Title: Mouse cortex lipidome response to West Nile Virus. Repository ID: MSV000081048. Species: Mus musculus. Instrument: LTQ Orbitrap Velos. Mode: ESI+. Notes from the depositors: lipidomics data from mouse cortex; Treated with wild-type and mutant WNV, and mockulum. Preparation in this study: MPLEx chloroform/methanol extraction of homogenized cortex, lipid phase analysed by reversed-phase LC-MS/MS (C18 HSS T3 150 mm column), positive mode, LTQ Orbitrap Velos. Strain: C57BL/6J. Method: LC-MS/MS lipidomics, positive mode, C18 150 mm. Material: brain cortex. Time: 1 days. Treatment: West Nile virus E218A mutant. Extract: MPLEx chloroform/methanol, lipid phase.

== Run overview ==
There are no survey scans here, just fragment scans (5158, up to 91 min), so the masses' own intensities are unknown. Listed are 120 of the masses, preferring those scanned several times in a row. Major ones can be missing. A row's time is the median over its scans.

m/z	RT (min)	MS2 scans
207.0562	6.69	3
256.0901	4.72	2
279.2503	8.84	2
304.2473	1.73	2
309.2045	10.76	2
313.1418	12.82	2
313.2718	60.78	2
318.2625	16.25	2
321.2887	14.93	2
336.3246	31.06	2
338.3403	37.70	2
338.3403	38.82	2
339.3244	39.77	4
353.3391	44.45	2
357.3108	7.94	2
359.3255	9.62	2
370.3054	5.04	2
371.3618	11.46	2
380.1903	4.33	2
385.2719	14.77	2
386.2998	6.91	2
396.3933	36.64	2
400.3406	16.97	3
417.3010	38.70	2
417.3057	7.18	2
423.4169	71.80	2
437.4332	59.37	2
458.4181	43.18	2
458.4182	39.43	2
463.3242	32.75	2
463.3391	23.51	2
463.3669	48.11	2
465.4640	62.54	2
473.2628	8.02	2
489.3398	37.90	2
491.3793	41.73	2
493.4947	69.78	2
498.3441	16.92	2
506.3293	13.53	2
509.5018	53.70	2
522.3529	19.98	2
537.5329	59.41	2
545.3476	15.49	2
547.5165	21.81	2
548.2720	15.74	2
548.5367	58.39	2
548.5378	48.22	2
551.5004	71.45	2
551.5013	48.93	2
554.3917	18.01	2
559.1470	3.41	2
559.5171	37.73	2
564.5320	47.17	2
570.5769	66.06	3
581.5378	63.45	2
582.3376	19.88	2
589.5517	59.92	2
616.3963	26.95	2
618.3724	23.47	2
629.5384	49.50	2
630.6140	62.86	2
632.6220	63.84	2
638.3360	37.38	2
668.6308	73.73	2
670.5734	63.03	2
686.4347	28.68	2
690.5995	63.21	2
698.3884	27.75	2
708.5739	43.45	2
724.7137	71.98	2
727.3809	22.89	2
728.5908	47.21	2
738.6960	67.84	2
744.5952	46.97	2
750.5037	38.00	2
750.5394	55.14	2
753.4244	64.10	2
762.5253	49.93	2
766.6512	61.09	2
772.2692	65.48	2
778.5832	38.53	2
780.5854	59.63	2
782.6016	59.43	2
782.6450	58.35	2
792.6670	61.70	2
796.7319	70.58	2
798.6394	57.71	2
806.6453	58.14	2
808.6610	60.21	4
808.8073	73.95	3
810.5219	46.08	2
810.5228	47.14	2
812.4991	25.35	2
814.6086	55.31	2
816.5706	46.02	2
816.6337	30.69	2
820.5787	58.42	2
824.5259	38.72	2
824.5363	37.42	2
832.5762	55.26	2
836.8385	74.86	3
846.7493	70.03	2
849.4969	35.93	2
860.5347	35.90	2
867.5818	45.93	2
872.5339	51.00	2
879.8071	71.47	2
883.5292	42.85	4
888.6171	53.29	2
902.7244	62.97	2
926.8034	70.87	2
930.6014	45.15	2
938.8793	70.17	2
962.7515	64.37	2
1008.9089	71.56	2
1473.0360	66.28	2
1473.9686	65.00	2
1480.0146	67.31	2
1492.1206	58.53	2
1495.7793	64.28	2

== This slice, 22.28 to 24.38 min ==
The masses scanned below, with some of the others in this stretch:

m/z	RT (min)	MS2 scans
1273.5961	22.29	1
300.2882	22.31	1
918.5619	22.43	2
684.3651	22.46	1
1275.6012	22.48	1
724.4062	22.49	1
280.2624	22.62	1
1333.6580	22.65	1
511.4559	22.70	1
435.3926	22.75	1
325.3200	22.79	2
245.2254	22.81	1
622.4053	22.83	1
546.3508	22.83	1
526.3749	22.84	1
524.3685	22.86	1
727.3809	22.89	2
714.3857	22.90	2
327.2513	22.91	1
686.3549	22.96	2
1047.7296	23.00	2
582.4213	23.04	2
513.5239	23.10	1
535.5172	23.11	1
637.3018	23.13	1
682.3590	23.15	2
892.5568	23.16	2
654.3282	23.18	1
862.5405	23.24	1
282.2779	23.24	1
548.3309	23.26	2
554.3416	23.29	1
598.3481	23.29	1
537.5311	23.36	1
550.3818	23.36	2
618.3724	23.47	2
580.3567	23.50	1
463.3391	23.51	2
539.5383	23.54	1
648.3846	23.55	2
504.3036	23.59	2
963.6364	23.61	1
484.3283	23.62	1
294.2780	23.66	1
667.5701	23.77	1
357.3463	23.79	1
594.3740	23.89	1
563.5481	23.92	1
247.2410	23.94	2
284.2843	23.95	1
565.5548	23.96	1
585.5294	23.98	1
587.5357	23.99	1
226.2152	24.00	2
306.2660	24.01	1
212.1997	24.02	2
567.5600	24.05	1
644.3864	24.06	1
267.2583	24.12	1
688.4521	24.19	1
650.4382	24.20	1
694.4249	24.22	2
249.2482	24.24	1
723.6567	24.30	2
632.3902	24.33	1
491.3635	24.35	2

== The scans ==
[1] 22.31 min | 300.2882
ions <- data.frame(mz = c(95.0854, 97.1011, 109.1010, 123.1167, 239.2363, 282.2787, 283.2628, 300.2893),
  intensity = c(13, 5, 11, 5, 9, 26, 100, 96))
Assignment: [M+H]+ of C18H37NO2; probably Palmitoylethanolamide, CCCCCCCCCCCCCCCC(=O)NCCO or a near isomer. Class: Organonitrogen compounds.
Assigned peaks: 95.0854 = C7H11+; 97.1011 = C7H13+; 109.1010 = C8H13+; 123.1167 = C9H15+; 239.2363 = C16H31O+ (loss of C2H7NO); 282.2787 = C18H36NO+ (loss of H2O); 283.2628 = C18H35O2+ (loss of NH3); 300.2893 = C18H38NO2+ precursor

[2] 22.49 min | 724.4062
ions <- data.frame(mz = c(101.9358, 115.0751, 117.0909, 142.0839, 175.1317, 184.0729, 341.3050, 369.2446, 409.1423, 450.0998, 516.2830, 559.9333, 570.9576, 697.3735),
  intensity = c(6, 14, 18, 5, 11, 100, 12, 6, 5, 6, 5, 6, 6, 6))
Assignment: Small ions: 117.0909 C6H13O2+, 115.0751 C6H11O2+.

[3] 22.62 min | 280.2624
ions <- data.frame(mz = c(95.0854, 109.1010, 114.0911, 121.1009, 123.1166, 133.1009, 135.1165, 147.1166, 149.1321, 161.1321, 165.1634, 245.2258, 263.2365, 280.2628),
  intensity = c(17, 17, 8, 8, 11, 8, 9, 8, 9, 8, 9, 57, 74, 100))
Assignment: A weak lead: FA 18:2 amide, C18H33NO, [M+H]+.
Assigned peaks: 95.0854 = C7H11+; 109.1010 = C8H13+; 114.0911 = C6H12NO+; 121.1009 = C9H13+; 123.1166 = C9H15+; 133.1009 = C10H13+; 135.1165 = C10H15+; 147.1166 = C11H15+; 149.1321 = C11H17+; 165.1634 = C12H21+; 245.2258 = C18H29+ (loss of H2O + NH3); 263.2365 = C18H31O+ (loss of NH3); 280.2628 = C18H34NO+ precursor

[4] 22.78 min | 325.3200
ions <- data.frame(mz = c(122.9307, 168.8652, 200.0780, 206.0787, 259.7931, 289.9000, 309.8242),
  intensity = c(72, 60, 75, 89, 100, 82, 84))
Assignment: Best ion formula, uncertain: C20H41N2O+. A better scan would help confirm this.

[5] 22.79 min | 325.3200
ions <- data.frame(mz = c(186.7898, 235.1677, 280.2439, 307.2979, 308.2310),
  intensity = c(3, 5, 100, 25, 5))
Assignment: Best ion formula, uncertain: C20H41N2O+. A better scan would help confirm this. Some main peaks are unassigned, so the spectrum may be mixed.

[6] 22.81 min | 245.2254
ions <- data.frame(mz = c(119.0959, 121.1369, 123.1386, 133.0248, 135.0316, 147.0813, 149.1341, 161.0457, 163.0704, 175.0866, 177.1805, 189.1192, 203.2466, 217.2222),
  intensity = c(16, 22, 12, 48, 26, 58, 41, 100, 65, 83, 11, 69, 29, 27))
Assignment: Composition C18H29+; not identified further. A better scan would help confirm this. Some main peaks are unassigned, so the spectrum may be mixed.

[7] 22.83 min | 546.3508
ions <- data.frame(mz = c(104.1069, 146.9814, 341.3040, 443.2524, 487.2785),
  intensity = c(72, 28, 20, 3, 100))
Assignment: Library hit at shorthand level: LPC 18:0 | C26H54NO7P | [M+Na]+. Belongs to lysophosphatidylcholine.
Assigned peaks: 104.1069 = C5H14NO+; 146.9814 = C2H5NaO4P+; 341.3040 = C21H41O3+; 443.2524 = C21H41NaO6P+; 487.2785 = C23H45NaO7P+ (loss of C3H9N)

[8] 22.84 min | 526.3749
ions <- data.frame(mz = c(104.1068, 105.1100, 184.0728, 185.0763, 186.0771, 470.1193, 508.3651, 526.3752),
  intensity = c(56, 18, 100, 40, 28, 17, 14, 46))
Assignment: Composition C26H55NO7P+; not identified further. Class: Glycerophospholipids. The selected precursor is its M+2 isotope peak.

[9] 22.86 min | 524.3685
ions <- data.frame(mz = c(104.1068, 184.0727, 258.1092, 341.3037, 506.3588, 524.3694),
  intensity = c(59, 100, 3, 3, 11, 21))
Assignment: Elutes with scan 7, and together they fit one molecule, C26H54NO7P, as [M+Na]+ there and [M+H]+ here. Fragments are those of a lysophosphatidylcholine. Mass fits LPC 18:0, C26H54NO7P, as [M+H]+.
Assigned peaks: 104.1068 = C5H14NO+; 184.0727 = C5H15NO4P+; 506.3588 = C26H53NO6P+ (loss of H2O); 524.3694 = C26H55NO7P+ precursor

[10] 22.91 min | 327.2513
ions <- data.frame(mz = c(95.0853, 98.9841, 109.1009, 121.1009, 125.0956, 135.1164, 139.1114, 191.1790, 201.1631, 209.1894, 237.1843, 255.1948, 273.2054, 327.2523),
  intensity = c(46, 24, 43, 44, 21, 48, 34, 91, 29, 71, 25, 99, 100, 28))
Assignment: Likely formula C19H34O4 ([M+H]+, ion C19H35O4+).
Assigned peaks: 95.0853 = C7H11+; 109.1009 = C8H13+; 121.1009 = C9H13+; 125.0956 = C8H13O+; 135.1164 = C10H15+; 139.1114 = C9H15O+; 191.1790 = C14H23+; 209.1894 = C14H25O+; 237.1843 = C15H25O2+ (loss of C4H10O2); 255.1948 = C15H27O3+ (loss of C4H8O); 273.2054 = C15H29O4+ (loss of C4H6); 327.2523 = C19H35O4+ precursor
Chance of each structure for C19H34O4 [M+H]+: 1,6-dioxacyclohenicosane-7,21-dione, O=C1CCCCCCCCCCCCCC(=O)OCCCCO1: 0.48; something else: 0.52

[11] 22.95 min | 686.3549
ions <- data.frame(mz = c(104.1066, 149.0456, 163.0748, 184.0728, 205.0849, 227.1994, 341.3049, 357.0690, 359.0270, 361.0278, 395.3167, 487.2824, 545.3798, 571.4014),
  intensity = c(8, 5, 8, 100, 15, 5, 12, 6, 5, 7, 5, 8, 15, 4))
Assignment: Small ions: 104.1066 C5H14NO+. Tentative formulas, best first: C34H58NO9P2+ 0.10.

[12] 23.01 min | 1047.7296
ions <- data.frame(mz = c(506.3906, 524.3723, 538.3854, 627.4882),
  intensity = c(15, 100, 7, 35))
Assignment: Composition C52H109N2O14P2+; not identified further. A better scan would help confirm this. Some main peaks are unassigned, so the spectrum may be mixed.

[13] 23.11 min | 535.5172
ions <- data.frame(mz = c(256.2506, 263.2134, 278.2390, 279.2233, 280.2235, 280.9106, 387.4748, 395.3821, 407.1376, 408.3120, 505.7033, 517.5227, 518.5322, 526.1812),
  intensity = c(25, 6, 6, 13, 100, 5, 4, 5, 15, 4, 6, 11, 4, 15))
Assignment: Composition C34H67N2O2+; not identified further. A better scan would help confirm this. Some main peaks are unassigned, so the spectrum may be mixed.

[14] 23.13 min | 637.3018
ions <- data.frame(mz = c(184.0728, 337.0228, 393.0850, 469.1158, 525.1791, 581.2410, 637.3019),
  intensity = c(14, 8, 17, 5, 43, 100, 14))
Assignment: Neutral losses: C4H8 to 581.2410. Tentative formulas, best first: C27H50NaO15+ 0.21.

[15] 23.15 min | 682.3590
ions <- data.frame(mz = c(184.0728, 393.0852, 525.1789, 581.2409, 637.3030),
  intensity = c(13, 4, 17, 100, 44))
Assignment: Neutral losses: C2H7N to 637.3030. Tentative formulas, best first: C31H56NO15+ 0.17.

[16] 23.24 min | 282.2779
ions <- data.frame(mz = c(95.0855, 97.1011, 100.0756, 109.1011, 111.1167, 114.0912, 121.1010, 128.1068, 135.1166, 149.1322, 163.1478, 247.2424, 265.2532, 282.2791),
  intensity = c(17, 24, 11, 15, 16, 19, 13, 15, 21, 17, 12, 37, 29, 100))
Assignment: A weak lead: FA 18:1 amide, C18H35NO, [M+H]+.
Assigned peaks: 95.0855 = C7H11+; 97.1011 = C7H13+; 100.0756 = C5H10NO+; 109.1011 = C8H13+; 111.1167 = C8H15+; 114.0912 = C6H12NO+; 121.1010 = C9H13+; 128.1068 = C7H14NO+; 135.1166 = C10H15+; 149.1322 = C11H17+; 247.2424 = C18H31+ (loss of H2O + NH3); 265.2532 = C18H33O+ (loss of NH3); 282.2791 = C18H36NO+ precursor

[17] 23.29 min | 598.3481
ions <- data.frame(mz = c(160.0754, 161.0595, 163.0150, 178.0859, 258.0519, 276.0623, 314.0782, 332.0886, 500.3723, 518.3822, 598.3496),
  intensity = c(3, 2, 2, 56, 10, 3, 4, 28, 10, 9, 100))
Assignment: Neutral losses: HPO3 to 518.3822, H3PO4 to 500.3723. Tentative formulas, best first: C31H53NO8P+ 0.58. If C31H53NO8P+: fragments: 518.3822 C31H52NO5+, 500.3723 C31H50NO4+, 332.0886 C13H19NO7P+, 314.0782 C13H17NO6P+, 276.0623 C10H15NO6P+, 258.0519 C10H13NO5P+, 178.0859 C10H12NO2+, 160.0754 C10H10NO+.

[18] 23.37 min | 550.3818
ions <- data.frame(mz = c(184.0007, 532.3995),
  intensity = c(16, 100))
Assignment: Composition C28H57NO7P+; not identified further. A better scan would help confirm this.

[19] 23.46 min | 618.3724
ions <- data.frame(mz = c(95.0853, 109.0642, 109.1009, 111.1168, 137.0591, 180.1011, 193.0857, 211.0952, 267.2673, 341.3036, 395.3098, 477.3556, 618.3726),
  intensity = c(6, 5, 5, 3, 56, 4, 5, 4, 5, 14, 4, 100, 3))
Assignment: Composition C31H57NO9P+; not identified further. Class: Glycerophospholipids.
Assigned peaks: 95.0853 = C7H11+; 109.0642 = C7H9O+; 109.1009 = C8H13+; 137.0591 = C8H9O2+; 193.0857 = C11H13O3+; 211.0952 = C11H15O4+; 267.2673 = C18H35O+; 341.3036 = C21H41O3+; 477.3556 = C29H49O5+; 618.3726 = C31H57NO9P+ precursor

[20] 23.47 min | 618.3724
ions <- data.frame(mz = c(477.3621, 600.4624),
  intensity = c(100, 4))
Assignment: Composition C31H57NO9P+; not identified further. A better scan would help confirm this.

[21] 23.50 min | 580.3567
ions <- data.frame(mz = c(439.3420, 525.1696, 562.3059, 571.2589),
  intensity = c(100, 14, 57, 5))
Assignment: Best ion formula, uncertain: C28H55NO9P+. Class: Glycerophospholipids. A better scan would help confirm this.
Assigned peaks: 439.3420 = C26H47O5+

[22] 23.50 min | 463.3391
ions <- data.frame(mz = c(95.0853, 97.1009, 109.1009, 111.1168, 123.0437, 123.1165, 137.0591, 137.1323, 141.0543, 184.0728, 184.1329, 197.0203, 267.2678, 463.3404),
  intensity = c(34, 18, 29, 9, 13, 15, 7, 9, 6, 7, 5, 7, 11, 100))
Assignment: Best ion formula, uncertain: C28H47O5+.
Assigned peaks: 95.0853 = C7H11+; 97.1009 = C7H13+; 109.1009 = C8H13+; 111.1168 = C8H15+; 123.0437 = C7H7O2+; 123.1165 = C9H15+; 137.0591 = C8H9O2+; 137.1323 = C10H17+; 141.0543 = C7H9O3+; 267.2678 = C18H35O+; 463.3404 = C28H47O5+ precursor

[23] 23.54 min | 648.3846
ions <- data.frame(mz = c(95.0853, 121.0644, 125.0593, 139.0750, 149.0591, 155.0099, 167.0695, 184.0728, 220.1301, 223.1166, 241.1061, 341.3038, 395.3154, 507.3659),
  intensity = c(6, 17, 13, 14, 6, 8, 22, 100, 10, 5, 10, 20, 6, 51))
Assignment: Composition C32H59NO10P+; not identified further. Class: Glycerophospholipids.
Assigned peaks: 95.0853 = C7H11+; 121.0644 = C8H9O+; 125.0593 = C7H9O2+; 139.0750 = C8H11O2+; 149.0591 = C9H9O2+; 155.0099 = C3H8O5P+; 167.0695 = C9H11O3+; 184.0728 = C5H15NO4P+; 223.1166 = C9H19O6+; 241.1061 = C12H17O5+; 341.3038 = C21H41O3+; 395.3154 = C24H43O4+; 507.3659 = C30H51O6+

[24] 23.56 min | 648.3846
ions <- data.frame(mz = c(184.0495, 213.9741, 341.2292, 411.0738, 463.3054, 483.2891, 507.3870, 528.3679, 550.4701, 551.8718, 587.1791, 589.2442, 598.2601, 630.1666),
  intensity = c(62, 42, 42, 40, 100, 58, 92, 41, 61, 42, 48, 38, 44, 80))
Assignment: Composition C32H59NO10P+; not identified further. A better scan would help confirm this.

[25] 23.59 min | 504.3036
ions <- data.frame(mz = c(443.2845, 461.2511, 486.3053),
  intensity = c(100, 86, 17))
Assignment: Composition C23H48NNaO7P+; not identified further. A better scan would help confirm this.

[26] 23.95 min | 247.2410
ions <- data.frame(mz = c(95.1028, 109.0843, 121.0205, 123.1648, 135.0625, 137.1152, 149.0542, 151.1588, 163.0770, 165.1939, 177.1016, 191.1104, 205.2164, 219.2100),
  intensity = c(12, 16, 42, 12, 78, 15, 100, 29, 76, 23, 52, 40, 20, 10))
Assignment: Composition C18H31+; not identified further. A better scan would help confirm this. Some main peaks are unassigned, so the spectrum may be mixed.

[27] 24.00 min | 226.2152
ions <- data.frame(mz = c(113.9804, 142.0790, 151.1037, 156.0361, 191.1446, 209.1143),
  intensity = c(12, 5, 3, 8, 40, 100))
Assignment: Composition C14H28NO+; not identified further. A better scan would help confirm this. Some main peaks are unassigned, so the spectrum may be mixed.

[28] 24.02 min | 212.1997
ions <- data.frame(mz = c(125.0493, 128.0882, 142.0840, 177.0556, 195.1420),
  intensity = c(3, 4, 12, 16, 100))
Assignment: Best ion formula, uncertain: C13H26NO+. Some main peaks are unassigned, so the spectrum may be mixed.

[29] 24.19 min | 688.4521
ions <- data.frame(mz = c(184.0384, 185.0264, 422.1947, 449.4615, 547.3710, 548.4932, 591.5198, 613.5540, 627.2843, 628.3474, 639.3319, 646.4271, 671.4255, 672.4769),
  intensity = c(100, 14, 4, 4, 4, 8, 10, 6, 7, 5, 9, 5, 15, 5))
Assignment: Neutral losses: NH3 to 671.4255. Tentative formulas, best first: C35H66N3O8S+ 0.67; C38H62N3O8+ 0.25. If right, neutral C35H62N2O8S, [M+NH4]+. If C35H66N3O8S+: assigned product ions: 671.4255 C35H63N2O8S+, 422.1947 C17H32N3O7S+, 185.0264 C8H9O3S+.

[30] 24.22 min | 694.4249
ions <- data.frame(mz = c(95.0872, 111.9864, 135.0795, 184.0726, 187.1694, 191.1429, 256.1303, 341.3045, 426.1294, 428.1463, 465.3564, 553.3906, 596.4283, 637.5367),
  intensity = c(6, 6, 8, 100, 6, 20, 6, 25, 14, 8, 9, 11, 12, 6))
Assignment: Tentative formulas, best first: C34H65NO11P+ 0.51; C39H61NNaO8+ 0.11. If right, neutral C34H64NO11P, [M+H]+. If C34H65NO11P+: fragment formulas: 596.4283 C30H63NO8P+, 465.3564 C28H49O5+, 341.3045 C21H41O3+, 256.1303 C9H23NO5P+, 191.1429 C13H19O+, 187.1694 C11H23O2+, 184.0726 C5H15NO4P+, 135.0795 C9H11O+.

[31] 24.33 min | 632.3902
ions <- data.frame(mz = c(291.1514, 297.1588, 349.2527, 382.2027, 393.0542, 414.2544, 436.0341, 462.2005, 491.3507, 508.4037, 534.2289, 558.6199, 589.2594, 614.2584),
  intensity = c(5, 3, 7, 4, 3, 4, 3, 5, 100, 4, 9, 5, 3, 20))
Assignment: Best ion formula, uncertain: C32H59NO9P+.

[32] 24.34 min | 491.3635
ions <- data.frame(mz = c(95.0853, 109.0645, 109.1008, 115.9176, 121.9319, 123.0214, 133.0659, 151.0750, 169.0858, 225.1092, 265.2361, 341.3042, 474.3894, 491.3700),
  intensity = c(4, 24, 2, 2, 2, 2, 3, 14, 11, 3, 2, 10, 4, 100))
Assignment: Small ions: 109.1008 C8H13+, 95.0853 C7H11+.

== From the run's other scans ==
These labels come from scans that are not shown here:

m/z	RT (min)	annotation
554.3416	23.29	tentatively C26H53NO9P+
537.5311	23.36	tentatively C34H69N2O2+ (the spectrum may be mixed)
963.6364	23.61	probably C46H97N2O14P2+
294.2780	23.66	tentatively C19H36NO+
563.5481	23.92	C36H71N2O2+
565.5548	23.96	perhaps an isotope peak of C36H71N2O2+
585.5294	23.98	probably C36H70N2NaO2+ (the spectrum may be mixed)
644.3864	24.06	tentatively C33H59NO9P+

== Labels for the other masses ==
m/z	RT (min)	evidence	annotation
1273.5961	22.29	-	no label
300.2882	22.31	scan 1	likely Palmitoylethanolamide or an isomer, C18H37NO2 [M+H]+
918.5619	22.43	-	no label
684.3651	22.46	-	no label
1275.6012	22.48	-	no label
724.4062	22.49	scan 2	no label
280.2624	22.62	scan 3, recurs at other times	tentatively FA 18:2 amide, C18H33NO [M+H]+ (perhaps background, or a peak's tail)
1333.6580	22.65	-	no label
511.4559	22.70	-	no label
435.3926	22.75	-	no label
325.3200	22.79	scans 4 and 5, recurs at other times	tentatively C20H41N2O+ (perhaps background, or a peak's tail)
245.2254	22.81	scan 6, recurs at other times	probably C18H29+ (the spectrum may be mixed) (perhaps background, or a peak's tail)
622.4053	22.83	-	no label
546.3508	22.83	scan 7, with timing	probably [M+Na]+ of the molecule that gives 524.3685 (LPC 18:0)
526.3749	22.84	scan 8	perhaps an isotope peak of C26H55NO7P+
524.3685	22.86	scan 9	LPC 18:0, C26H54NO7P [M+H]+
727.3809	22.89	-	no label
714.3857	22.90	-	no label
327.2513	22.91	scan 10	probably C19H34O4 [M+H]+
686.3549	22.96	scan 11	no label
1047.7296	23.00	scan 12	probably C52H109N2O14P2+ (the spectrum may be mixed)
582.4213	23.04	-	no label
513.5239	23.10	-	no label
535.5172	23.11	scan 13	probably C34H67N2O2+ (the spectrum may be mixed)
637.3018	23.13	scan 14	no label
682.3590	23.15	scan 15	no label
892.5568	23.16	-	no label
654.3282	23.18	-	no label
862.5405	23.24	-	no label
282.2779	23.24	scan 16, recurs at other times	tentatively FA 18:1 amide, C18H35NO [M+H]+, usually a lab contaminant (perhaps background, or a peak's tail)
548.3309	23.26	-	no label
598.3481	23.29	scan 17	no label
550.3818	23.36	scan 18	probably C28H57NO7P+
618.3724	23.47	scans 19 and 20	C31H57NO9P+
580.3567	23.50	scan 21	tentatively C28H55NO9P+
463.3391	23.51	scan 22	tentatively C28H47O5+
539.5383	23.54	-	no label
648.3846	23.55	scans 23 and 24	C32H59NO10P+
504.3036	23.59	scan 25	probably C23H48NNaO7P+
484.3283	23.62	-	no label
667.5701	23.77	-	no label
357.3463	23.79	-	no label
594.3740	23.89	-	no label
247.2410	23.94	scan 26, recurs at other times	probably C18H31+ (the spectrum may be mixed) (perhaps background, or a peak's tail)
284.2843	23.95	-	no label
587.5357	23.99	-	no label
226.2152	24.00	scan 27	probably C14H28NO+ (the spectrum may be mixed)
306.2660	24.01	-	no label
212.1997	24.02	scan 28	tentatively C13H26NO+ (the spectrum may be mixed)
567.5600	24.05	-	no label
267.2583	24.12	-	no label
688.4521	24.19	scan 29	no label
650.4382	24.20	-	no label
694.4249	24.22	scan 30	no label
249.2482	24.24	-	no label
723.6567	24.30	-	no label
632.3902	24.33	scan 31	tentatively C32H59NO9P+
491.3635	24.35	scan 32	no label

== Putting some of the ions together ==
- At 22.86 min, 2 masses probably come from one molecule, LPC 18:0 (C26H54NO7P): 524.3685 [M+H]+ and 546.3508 [M+Na]+.